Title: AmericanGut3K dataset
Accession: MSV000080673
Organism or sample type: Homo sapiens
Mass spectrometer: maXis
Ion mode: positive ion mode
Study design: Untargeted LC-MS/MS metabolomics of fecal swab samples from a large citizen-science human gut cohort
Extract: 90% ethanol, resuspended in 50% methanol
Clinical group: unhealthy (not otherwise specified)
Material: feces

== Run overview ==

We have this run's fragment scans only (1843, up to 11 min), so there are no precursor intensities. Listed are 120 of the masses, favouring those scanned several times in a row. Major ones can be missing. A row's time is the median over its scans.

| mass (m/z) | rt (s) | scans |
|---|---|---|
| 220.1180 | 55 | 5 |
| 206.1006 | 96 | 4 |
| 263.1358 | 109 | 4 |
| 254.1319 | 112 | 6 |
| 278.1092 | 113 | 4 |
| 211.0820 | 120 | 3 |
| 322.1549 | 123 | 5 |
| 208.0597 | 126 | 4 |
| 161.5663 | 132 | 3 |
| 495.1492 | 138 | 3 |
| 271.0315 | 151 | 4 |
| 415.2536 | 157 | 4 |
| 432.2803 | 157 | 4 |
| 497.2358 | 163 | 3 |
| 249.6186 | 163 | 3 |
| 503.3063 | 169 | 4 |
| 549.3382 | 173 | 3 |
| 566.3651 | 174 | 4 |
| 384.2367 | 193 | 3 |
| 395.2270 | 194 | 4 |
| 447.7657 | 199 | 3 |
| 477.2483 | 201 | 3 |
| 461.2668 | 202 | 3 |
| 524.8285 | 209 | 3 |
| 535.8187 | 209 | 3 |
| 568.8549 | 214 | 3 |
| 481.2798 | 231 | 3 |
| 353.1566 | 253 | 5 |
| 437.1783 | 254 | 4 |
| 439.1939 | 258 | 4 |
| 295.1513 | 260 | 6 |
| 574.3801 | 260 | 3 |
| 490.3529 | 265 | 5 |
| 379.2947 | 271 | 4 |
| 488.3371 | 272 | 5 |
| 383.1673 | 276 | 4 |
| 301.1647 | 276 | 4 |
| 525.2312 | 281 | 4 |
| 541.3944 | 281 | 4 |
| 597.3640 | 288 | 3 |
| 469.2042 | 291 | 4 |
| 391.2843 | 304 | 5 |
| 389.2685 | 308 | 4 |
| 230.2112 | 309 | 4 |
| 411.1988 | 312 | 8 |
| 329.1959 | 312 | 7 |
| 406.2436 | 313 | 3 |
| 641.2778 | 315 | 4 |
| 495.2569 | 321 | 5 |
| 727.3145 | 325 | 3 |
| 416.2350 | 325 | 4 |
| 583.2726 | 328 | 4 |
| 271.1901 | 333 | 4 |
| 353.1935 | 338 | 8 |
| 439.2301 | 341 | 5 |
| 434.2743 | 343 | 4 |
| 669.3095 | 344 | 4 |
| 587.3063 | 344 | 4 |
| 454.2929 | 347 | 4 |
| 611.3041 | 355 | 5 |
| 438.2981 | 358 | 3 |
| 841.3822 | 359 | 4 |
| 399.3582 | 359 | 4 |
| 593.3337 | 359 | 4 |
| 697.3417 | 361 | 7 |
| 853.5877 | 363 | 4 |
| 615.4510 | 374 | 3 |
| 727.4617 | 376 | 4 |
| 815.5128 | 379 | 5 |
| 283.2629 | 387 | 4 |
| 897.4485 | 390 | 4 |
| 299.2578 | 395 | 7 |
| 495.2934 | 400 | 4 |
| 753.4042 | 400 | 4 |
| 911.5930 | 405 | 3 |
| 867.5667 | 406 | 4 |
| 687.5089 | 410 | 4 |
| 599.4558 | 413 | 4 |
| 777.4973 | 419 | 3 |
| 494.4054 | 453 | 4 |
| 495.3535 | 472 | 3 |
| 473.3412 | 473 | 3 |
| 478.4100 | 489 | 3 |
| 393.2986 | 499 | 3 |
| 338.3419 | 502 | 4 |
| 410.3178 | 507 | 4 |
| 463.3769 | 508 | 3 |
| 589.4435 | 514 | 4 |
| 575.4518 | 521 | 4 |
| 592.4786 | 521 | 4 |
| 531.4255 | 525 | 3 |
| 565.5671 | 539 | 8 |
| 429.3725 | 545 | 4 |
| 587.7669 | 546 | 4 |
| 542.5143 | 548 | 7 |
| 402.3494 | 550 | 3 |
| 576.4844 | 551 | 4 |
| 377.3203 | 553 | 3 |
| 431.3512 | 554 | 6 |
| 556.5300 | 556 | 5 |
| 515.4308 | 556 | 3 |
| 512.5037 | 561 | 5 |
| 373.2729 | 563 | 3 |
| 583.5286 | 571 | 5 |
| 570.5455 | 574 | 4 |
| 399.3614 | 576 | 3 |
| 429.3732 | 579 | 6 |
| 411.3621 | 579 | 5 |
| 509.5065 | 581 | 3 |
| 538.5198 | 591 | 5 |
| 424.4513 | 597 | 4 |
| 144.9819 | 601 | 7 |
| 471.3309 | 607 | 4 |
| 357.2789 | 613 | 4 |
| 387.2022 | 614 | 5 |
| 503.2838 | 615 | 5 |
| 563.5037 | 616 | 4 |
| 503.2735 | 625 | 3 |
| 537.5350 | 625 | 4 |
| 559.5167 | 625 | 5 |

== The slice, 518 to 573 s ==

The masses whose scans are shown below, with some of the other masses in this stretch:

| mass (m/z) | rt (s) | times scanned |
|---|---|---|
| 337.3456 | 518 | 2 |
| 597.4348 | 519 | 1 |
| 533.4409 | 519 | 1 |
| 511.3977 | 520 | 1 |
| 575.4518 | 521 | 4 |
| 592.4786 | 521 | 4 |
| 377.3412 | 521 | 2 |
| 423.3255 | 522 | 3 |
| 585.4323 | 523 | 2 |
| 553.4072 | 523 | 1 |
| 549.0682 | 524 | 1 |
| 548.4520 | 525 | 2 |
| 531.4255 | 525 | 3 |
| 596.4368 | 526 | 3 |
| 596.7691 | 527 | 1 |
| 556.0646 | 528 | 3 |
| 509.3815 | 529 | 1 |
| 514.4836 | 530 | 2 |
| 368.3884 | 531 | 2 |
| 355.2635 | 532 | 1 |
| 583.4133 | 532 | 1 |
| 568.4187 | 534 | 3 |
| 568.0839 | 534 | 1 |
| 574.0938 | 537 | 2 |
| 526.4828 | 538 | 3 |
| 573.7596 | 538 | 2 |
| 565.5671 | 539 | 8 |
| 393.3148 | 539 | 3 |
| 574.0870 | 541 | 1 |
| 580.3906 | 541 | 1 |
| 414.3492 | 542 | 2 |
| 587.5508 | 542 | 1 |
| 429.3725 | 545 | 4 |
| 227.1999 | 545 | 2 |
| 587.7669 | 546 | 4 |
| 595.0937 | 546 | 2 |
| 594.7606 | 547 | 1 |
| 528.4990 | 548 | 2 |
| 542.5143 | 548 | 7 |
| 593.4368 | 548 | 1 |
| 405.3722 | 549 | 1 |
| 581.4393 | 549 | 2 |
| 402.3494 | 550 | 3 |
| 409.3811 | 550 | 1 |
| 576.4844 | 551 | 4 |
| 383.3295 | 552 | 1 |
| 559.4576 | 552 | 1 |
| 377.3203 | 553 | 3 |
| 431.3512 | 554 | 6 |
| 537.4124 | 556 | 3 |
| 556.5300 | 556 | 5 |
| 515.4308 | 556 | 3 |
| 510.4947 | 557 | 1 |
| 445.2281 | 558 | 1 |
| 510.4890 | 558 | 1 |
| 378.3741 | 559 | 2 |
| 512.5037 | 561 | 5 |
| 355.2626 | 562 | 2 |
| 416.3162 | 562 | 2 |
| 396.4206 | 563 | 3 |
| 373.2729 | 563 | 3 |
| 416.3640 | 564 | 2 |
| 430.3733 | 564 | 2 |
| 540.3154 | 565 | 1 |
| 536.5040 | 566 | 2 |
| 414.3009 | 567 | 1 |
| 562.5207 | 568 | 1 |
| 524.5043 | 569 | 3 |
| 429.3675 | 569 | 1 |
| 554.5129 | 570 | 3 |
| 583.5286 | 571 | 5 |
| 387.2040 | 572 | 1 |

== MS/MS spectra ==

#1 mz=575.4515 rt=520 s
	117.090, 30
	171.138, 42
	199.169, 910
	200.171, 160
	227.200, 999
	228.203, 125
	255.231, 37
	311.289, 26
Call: Likely CCCCCCCCCCCC(=O)OCCOCCOCCOCCOCCOC(=O)CCCCCCCCC or a close isomer (C32H62O8, [M+H]+). Estimated probability 0.71. Likely class: Glycerolipids.
Assigned peaks:
- m/z 171.138 C10H19O2+
- m/z 199.169 C12H23O2+
- m/z 227.200 C14H27O2+

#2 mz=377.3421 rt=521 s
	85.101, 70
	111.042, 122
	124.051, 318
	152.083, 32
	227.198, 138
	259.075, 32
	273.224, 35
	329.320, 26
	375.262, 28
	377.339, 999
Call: Likely formula C25H44O2 ([M+H]+, ion C25H45O2+). Estimated probability 0.79.
Candidates for C25H44O2 [M+H]+, with the chance of each:
- 5-Nonadecylresorcinol, CCCCCCCCCCCCCCCCCCCc1cc(O)cc(O)c1: 0.38
- 4-nonadecoxyphenol, CCCCCCCCCCCCCCCCCCCOc1ccc(O)cc1: 0.21
- 3-nonadecoxyphenol, CCCCCCCCCCCCCCCCCCCOc1cccc(O)c1: 0.04
- other: 0.37
Assigned peaks:
- m/z 85.101 C6H13+
- m/z 124.051 C7H8O2+•
- m/z 152.083 C9H12O2+•
- m/z 329.320 C24H41+
- m/z 377.339 C25H45O2+ (precursor)

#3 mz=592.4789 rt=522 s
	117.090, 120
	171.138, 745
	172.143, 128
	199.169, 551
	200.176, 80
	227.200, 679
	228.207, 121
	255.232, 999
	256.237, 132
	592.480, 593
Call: Elutes with scan 1, and together they fit one molecule, C32H62O8, as [M+H]+ there and [M+NH4]+ here. So this ion is probably C32H66NO8+.
Assigned peaks:
- m/z 117.090 C6H13O2+
- m/z 171.138 C10H19O2+
- m/z 199.169 C12H23O2+
- m/z 227.200 C14H27O2+
- m/z 255.232 C16H31O2+
- m/z 592.480 C32H66NO8+ (precursor)

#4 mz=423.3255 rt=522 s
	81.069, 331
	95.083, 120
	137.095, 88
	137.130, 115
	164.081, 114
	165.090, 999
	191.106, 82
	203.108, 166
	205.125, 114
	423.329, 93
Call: Best ion formula, uncertain: C29H43O2+. Estimated probability 0.69. Likely class: Prenol lipids.
Candidates, with the chance of each:
- Vatiquinone, CC(C)=CCCC(C)=CCCC(C)=CCCC(C)(O)CCC1=C(C)C(=O)C(C)=C(C)C1=O as [M+H-H2O]+: 0.07
- CC(C=CC1C(C)CCCC1(C)C)=CC=CC1(C)CCc2c(C)c(O)c(C)c(C)c2O1 as [M+H]+: 0.06
- CC(C)=CCCC(C)=CCCC(C)=CC=CC1(C)CCc2c(C)c(O)c(C)c(C)c2O1 as [M+H]+ (in silico): 0.04
- other: 0.83
Assigned peaks:
- m/z 81.069 C6H9+
- m/z 137.095 C9H13O+
- m/z 165.090 C10H13O2+
- m/z 191.106 C12H15O2+
- m/z 423.329 C29H43O2+ (precursor)

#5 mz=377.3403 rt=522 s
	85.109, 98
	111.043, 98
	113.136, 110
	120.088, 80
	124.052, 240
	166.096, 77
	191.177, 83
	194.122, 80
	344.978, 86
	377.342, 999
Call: Best ion formula, uncertain: C25H45O2+. This scan alone may not settle the call.

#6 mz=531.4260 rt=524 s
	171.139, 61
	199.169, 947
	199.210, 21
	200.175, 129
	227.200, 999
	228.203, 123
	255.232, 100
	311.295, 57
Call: Best ion formula, uncertain: C30H59O7+. Estimated probability 0.59.
Candidates for C30H58O7 [M+H]+, with the chance of each:
- CCCCCCCCCCCC(=O)OCCOCCOCCOCCOC(=O)CCCCCCCCC: 0.48
- other: 0.52
Assigned peaks:
- m/z 199.169 C12H23O2+
- m/z 227.200 C14H27O2+
- m/z 255.232 C16H31O2+
- m/z 311.295 C20H39O2+

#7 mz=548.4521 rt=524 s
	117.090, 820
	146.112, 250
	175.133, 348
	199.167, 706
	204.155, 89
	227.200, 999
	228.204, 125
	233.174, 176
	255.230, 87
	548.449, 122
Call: Best ion formula, uncertain: C30H62NO7+. This scan alone may not settle the call. Estimated probability 0.81.
Assigned peaks:
- m/z 117.090 C6H13O2+
- m/z 175.133 C9H19O3+
- m/z 199.167 C12H23O2+
- m/z 227.200 C14H27O2+
- m/z 233.174 C12H25O4+
- m/z 255.230 C16H31O2+
- m/z 548.449 C30H62NO7+ (precursor)

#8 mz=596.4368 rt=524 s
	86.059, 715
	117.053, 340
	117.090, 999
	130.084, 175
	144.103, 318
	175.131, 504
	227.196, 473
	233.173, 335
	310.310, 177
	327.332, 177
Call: Low-mass fragments fit 86.059 C4H8NO+.

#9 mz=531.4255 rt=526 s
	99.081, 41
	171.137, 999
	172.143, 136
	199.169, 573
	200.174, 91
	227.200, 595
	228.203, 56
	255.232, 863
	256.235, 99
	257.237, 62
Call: Best ion formula, uncertain: C30H59O7+. Estimated probability 0.59.
Candidates for C30H58O7 [M+H]+, with the chance of each:
- CCCCCCCCCCCC(=O)OCCOCCOCCOCCOC(=O)CCCCCCCCC: 0.48
- other: 0.52
Assigned peaks:
- m/z 99.081 C6H11O+
- m/z 171.137 C10H19O2+
- m/z 199.169 C12H23O2+
- m/z 227.200 C14H27O2+
- m/z 255.232 C16H31O2+

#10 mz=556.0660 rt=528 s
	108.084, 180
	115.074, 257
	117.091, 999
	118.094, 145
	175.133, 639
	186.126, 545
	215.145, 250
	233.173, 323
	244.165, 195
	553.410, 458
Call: Low-mass fragments fit 117.091 C6H13O2+.

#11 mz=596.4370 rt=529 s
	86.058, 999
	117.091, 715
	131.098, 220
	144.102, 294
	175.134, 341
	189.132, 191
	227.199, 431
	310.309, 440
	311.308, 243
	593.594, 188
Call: Low-mass fragments fit 144.102 C7H14NO2+.

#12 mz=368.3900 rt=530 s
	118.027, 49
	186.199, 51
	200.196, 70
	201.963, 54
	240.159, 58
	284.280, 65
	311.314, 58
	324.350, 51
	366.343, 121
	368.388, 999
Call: The ion is C24H50NO+. This scan alone may not settle the call.

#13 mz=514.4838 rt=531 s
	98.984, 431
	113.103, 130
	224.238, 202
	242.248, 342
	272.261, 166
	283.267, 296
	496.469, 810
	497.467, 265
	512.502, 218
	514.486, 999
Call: Unassigned.

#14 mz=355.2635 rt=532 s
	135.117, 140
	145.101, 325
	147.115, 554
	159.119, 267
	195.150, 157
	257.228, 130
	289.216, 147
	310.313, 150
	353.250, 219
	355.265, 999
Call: Low-mass fragments fit 145.101 C11H13+, 135.117 C10H15+.

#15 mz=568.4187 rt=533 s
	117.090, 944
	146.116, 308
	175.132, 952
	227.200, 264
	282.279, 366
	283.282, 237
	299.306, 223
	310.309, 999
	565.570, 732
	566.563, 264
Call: Best ion formula, uncertain: C32H58NO7+. This scan alone may not settle the call. Estimated probability 0.59.
Assigned peaks:
- m/z 117.090 C6H13O2+
- m/z 175.132 C9H19O3+
- m/z 227.200 C14H27O2+
- m/z 282.279 C18H36NO+
- m/z 310.309 C20H40NO+

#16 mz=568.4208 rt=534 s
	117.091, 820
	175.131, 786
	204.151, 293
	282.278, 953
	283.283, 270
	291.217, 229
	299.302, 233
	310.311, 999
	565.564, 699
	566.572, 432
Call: Best ion formula, uncertain: C32H58NO7+. This scan alone may not settle the call. Estimated probability 0.76.
Assigned peaks:
- m/z 117.091 C6H13O2+
- m/z 204.151 C14H20O+•
- m/z 282.278 C18H36NO+
- m/z 291.217 C15H31O5+
- m/z 310.311 C20H40NO+

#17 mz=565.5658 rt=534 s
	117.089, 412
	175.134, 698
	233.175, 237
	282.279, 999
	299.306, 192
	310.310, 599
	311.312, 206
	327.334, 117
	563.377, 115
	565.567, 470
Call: Likely N-[2-(hexadecanoylamino)ethyl]octadecanamide, CCCCCCCCCCCCCCCCCC(=O)NCCNC(=O)CCCCCCCCCCCCCCC or a close isomer (C36H72N2O2, [M+H]+). Estimated probability 0.75. Likely class: Fatty Acyls.
Assigned peaks:
- m/z 282.279 C18H36NO+
- m/z 299.306 C18H39N2O+
- m/z 310.310 C20H40NO+
- m/z 327.334 C20H43N2O+
- m/z 565.567 C36H73N2O2+ (precursor)

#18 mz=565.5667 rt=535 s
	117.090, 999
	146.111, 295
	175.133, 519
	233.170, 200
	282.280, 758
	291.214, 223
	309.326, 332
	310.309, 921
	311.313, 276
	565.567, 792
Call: Best ion formula, uncertain: C36H73N2O2+. This scan alone may not settle the call.

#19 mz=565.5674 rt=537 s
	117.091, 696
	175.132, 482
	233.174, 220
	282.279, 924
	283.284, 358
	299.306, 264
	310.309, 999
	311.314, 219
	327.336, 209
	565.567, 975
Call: Likely N-[2-(hexadecanoylamino)ethyl]octadecanamide, CCCCCCCCCCCCCCCCCC(=O)NCCNC(=O)CCCCCCCCCCCCCCC or a close isomer (C36H72N2O2, [M+H]+). Estimated probability 0.77. Likely class: Fatty Acyls.
Assigned peaks:
- m/z 117.091 C6H13O2+
- m/z 282.279 C18H36NO+
- m/z 299.306 C18H39N2O+
- m/z 310.309 C20H40NO+
- m/z 327.336 C20H43N2O+
- m/z 565.567 C36H73N2O2+ (precursor)

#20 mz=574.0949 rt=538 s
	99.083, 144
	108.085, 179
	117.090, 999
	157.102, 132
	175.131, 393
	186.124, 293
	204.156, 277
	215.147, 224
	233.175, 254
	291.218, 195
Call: No annotation.

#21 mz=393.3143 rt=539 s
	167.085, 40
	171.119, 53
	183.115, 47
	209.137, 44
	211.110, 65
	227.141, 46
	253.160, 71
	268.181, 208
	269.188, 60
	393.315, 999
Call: Best ion formula, uncertain: C28H41O+. This scan alone may not settle the call.

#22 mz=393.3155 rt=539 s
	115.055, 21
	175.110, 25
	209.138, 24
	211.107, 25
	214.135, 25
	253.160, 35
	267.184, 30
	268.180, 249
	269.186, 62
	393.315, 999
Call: Best ion formula, uncertain: C28H41O+. Estimated probability 0.87.
Candidates, with the chance of each:
- Ergosta-4,6,8(14),22-tetraen-3-one, CC(C)C(C)C=CC(C)C1CCC2=C3C=CC4=CC(=O)CCC4(C)C3CCC21C as [M+H]+: 0.24
- Isocyathisterol, CC(C)C(C)C=CC(C)C1CCC2C3(O)C=CC4=CC(=O)CCC4(C)C3CCC12C as [M+H-H2O]+: 0.03
- other: 0.73
Assigned peaks:
- m/z 115.055 C9H7+
- m/z 175.110 C12H15O+
- m/z 268.180 C19H24O+•
- m/z 393.315 C28H41O+ (precursor)

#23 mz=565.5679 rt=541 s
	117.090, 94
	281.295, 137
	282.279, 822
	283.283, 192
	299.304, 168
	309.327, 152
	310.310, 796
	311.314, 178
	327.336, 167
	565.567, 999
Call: Likely N-[2-(hexadecanoylamino)ethyl]octadecanamide, CCCCCCCCCCCCCCCCCC(=O)NCCNC(=O)CCCCCCCCCCCCCCC or a close isomer (C36H72N2O2, [M+H]+). Estimated probability 0.73. Likely class: Fatty Acyls.
Assigned peaks:
- m/z 117.090 C6H13O2+
- m/z 281.295 C18H37N2+
- m/z 282.279 C18H36NO+
- m/z 299.304 C18H39N2O+
- m/z 309.327 C20H41N2+
- m/z 310.310 C20H40NO+
- m/z 327.336 C20H43N2O+
- m/z 565.567 C36H73N2O2+ (precursor)

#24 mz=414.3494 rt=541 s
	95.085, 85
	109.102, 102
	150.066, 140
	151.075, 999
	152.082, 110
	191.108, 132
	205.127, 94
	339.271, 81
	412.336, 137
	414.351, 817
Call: Low-mass fragments fit 95.085 C7H11+.

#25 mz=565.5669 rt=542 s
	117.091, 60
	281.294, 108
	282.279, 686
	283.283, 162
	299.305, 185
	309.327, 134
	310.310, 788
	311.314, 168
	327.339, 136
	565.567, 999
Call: Likely N-[2-(hexadecanoylamino)ethyl]octadecanamide, CCCCCCCCCCCCCCCCCC(=O)NCCNC(=O)CCCCCCCCCCCCCCC or a close isomer (C36H72N2O2, [M+H]+). Estimated probability 0.73. Likely class: Fatty Acyls.
Assigned peaks:
- m/z 117.091 C6H13O2+
- m/z 281.294 C18H37N2+
- m/z 282.279 C18H36NO+
- m/z 299.305 C18H39N2O+
- m/z 309.327 C20H41N2+
- m/z 310.310 C20H40NO+
- m/z 565.567 C36H73N2O2+ (precursor)

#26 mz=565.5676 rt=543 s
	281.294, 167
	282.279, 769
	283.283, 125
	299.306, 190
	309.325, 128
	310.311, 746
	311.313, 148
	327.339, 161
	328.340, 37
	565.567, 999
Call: Likely N-[2-(hexadecanoylamino)ethyl]octadecanamide, CCCCCCCCCCCCCCCCCC(=O)NCCNC(=O)CCCCCCCCCCCCCCC or a close isomer (C36H72N2O2, [M+H]+). Estimated probability 0.73. Likely class: Fatty Acyls.
Assigned peaks:
- m/z 281.294 C18H37N2+
- m/z 282.279 C18H36NO+
- m/z 299.306 C18H39N2O+
- m/z 309.325 C20H41N2+
- m/z 310.311 C20H40NO+
- m/z 565.567 C36H73N2O2+ (precursor)

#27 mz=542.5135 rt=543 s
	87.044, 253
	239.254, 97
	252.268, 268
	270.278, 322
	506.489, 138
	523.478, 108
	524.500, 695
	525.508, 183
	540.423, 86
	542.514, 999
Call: Likely the lipid Cer 33:0;O3 (C33H67NO4, [M+H]+). Estimated probability 0.75.
Assigned peaks:
- m/z 87.044 C4H7O2+
- m/z 252.268 C17H34N+
- m/z 270.278 C17H36NO+
- m/z 506.489 C33H64NO2+
- m/z 524.500 C33H66NO3+
- m/z 542.514 C33H68NO4+ (precursor)

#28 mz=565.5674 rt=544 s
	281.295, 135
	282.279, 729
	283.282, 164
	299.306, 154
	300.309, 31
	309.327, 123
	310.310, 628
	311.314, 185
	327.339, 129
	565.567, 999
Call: Likely N-[2-(hexadecanoylamino)ethyl]octadecanamide, CCCCCCCCCCCCCCCCCC(=O)NCCNC(=O)CCCCCCCCCCCCCCC or a close isomer (C36H72N2O2, [M+H]+). Estimated probability 0.73. Likely class: Fatty Acyls.
Assigned peaks:
- m/z 281.295 C18H37N2+
- m/z 282.279 C18H36NO+
- m/z 299.306 C18H39N2O+
- m/z 309.327 C20H41N2+
- m/z 310.310 C20H40NO+
- m/z 565.567 C36H73N2O2+ (precursor)

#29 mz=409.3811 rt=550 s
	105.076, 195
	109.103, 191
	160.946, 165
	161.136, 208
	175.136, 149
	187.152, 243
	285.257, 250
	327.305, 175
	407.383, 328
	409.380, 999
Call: The ion is C30H49+. This scan alone may not settle the call. Much of the strong signal is not assigned to this ion.

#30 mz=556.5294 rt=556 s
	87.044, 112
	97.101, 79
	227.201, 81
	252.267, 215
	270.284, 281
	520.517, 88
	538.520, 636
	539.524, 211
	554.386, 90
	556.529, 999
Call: Likely formula C34H69NO4 ([M+H]+, ion C34H70NO4+). Estimated probability 0.87. Likely class: Sphingolipids.
Assigned peaks:
- m/z 87.044 C4H7O2+
- m/z 97.101 C7H13+
- m/z 227.201 C14H27O2+
- m/z 252.267 C17H34N+
- m/z 538.520 C34H68NO3+
- m/z 556.529 C34H70NO4+ (precursor)

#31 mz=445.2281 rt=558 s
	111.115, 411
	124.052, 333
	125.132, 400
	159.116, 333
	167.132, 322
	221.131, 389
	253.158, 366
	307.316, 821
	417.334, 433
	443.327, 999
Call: Low-mass fragments fit 159.116 C12H15+, 125.132 C9H17+.

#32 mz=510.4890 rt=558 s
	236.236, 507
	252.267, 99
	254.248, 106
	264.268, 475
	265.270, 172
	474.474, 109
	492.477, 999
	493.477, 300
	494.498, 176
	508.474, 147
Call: Likely formula C32H63NO3 ([M+H]+, ion C32H64NO3+). This scan alone may not settle the call. Estimated probability 0.88.
Assigned peaks:
- m/z 236.236 C16H30N+
- m/z 252.267 C17H34N+
- m/z 254.248 C16H32NO+
- m/z 264.268 C18H34N+
- m/z 492.477 C32H62NO2+

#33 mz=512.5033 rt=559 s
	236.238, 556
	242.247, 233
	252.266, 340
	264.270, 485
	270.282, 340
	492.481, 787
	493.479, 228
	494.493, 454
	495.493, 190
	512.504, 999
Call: The ion is C32H66NO3+. This scan alone may not settle the call.

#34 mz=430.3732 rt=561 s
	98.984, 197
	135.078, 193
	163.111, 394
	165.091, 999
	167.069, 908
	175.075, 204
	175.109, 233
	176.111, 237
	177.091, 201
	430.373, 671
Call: Low-mass fragments fit 165.091 C10H13O2+.

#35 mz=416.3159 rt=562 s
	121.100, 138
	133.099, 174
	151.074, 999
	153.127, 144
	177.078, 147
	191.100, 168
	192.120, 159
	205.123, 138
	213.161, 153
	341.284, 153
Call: Best ion formula, uncertain: C26H42NO3+. Estimated probability 0.83.
Assigned peaks:
- m/z 121.100 C9H13+
- m/z 151.074 C9H11O2+
- m/z 153.127 C10H17O+
- m/z 177.078 C10H11NO2+•
- m/z 341.284 C24H37O+

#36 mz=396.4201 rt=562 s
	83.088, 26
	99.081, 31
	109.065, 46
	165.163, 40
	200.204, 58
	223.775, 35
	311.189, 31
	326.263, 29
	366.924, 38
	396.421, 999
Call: Best ion formula, uncertain: C26H54NO+. This scan alone may not settle the call.

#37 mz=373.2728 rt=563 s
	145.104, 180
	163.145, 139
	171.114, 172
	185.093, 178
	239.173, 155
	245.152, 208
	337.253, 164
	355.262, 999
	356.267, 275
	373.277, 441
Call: The ion is C24H37O3+.

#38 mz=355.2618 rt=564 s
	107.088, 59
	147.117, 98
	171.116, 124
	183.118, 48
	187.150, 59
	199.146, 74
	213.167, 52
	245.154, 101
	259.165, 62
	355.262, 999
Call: Best ion formula, uncertain: C24H35O2+.

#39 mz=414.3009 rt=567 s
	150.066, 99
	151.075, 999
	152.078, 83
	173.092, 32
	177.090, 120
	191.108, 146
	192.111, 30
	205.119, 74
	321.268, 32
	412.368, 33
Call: The ion is C26H40NO3+. This scan alone may not settle the call. Estimated probability 0.97.
Assigned peaks:
- m/z 151.075 C9H11O2+
- m/z 177.090 C11H13O2+

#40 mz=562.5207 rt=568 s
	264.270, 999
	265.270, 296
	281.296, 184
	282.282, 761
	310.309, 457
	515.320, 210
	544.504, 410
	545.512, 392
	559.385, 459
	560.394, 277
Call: The ion is C36H68NO3+. This scan alone may not settle the call.

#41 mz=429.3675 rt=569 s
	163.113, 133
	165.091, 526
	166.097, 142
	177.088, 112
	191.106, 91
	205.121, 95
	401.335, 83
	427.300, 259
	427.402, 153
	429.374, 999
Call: Losses from the precursor: C2H4 to 401.335. Low-mass fragments fit 165.091 C10H13O2+.

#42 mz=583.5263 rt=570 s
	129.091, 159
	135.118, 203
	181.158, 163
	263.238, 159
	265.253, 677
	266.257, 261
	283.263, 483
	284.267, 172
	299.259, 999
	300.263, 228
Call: The ion is C36H71O5+. This scan alone may not settle the call.

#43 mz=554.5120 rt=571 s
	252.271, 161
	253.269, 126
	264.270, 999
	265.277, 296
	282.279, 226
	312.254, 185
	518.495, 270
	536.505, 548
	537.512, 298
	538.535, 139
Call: The ion is C34H68NO4+. This scan alone may not settle the call.

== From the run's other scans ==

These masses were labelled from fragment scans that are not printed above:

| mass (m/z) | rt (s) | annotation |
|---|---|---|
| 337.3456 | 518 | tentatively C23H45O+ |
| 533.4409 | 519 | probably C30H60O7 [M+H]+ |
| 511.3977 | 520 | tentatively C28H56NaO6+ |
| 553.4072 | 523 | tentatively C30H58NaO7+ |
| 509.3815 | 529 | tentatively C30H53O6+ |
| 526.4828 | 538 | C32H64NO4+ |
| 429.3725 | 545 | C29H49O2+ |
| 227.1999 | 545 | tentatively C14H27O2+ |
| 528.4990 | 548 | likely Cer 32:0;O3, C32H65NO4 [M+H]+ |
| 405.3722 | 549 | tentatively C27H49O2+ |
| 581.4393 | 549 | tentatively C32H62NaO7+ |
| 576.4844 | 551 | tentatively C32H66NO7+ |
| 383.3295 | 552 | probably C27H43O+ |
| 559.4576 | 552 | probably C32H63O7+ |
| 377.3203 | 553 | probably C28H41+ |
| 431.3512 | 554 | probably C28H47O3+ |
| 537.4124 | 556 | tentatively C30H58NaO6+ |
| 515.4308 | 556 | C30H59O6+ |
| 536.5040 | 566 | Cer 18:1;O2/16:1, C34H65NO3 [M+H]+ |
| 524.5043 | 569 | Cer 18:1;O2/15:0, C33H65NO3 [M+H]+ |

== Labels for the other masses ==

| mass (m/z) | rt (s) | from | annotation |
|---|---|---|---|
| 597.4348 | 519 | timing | probably [M+Na]+ of the molecule that gives 575.4518 (C32H62O8), usually a lab contaminant |
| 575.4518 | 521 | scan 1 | likely CCCCCCCCCCCC(=O)OCCOCCOCCOCCOCCOC(=O)CCCCCCCCC or an isomer, C32H62O8 [M+H]+, usually a lab contaminant |
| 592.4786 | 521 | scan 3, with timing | probably [M+NH4]+ of the molecule that gives 575.4518 (C32H62O8), usually a lab contaminant |
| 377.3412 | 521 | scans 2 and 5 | probably C25H44O2 [M+H]+ |
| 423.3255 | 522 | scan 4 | tentatively C29H43O2+ |
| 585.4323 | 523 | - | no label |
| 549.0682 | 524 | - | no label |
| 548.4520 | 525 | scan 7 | tentatively C30H62NO7+ |
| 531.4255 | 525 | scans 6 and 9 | tentatively C30H59O7+ |
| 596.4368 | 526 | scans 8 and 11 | no label |
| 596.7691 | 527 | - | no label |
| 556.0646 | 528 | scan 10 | no label |
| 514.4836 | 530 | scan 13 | no label |
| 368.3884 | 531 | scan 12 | probably C24H50NO+ |
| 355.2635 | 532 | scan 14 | no label |
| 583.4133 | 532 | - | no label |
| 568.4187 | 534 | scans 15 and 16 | tentatively C32H58NO7+ |
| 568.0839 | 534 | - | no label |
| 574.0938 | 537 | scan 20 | no label |
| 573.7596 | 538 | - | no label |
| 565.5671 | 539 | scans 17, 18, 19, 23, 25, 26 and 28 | likely N-[2-(hexadecanoylamino)ethyl]octadecanamide or an isomer, C36H72N2O2 [M+H]+, usually a lab contaminant |
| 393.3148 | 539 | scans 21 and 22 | tentatively C28H41O+ |
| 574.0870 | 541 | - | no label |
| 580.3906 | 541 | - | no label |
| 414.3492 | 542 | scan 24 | no label |
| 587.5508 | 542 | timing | probably [M+Na]+ of the molecule that gives 565.5671 (likely N-[2-(hexadecanoylamino)ethyl]octadecanamide or an isomer), usually a lab contaminant |
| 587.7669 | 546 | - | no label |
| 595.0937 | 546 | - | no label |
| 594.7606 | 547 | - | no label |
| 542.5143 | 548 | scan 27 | likely Cer 33:0;O3, C33H67NO4 [M+H]+ |
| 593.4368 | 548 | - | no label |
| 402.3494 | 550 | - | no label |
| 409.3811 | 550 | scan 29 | probably C30H49+ (the spectrum may be mixed) |
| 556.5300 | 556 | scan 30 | probably C34H69NO4 [M+H]+ |
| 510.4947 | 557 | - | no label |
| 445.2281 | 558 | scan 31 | no label |
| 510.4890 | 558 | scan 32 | probably C32H63NO3 [M+H]+ |
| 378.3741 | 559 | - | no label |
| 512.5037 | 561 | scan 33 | probably C32H66NO3+ |
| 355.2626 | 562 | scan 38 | tentatively C24H35O2+ |
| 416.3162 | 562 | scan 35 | tentatively C26H42NO3+ |
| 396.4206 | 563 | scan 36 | tentatively C26H54NO+ |
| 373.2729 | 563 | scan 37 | probably C24H37O3+ |
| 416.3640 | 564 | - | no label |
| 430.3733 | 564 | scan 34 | no label |
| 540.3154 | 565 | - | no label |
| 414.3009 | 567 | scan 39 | probably C26H40NO3+ |
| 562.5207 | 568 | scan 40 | probably C36H68NO3+ |
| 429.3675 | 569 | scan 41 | no label |
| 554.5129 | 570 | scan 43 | probably C34H68NO4+ |
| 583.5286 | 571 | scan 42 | probably C36H71O5+ |
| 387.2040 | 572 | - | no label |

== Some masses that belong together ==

- At 521 s, 3 masses probably come from one molecule, likely CCCCCCCCCCCC(=O)OCCOCCOCCOCCOCCOC(=O)CCCCCCCCC or an isomer (C32H62O8), usually a lab contaminant: 575.4518 [M+H]+, 597.4348 [M+Na]+ and 592.4786 [M+NH4]+.
- At 539 s, 2 masses probably come from one molecule, likely N-[2-(hexadecanoylamino)ethyl]octadecanamide or an isomer (C36H72N2O2), usually a lab contaminant: 565.5671 [M+H]+ and 587.5508 [M+Na]+.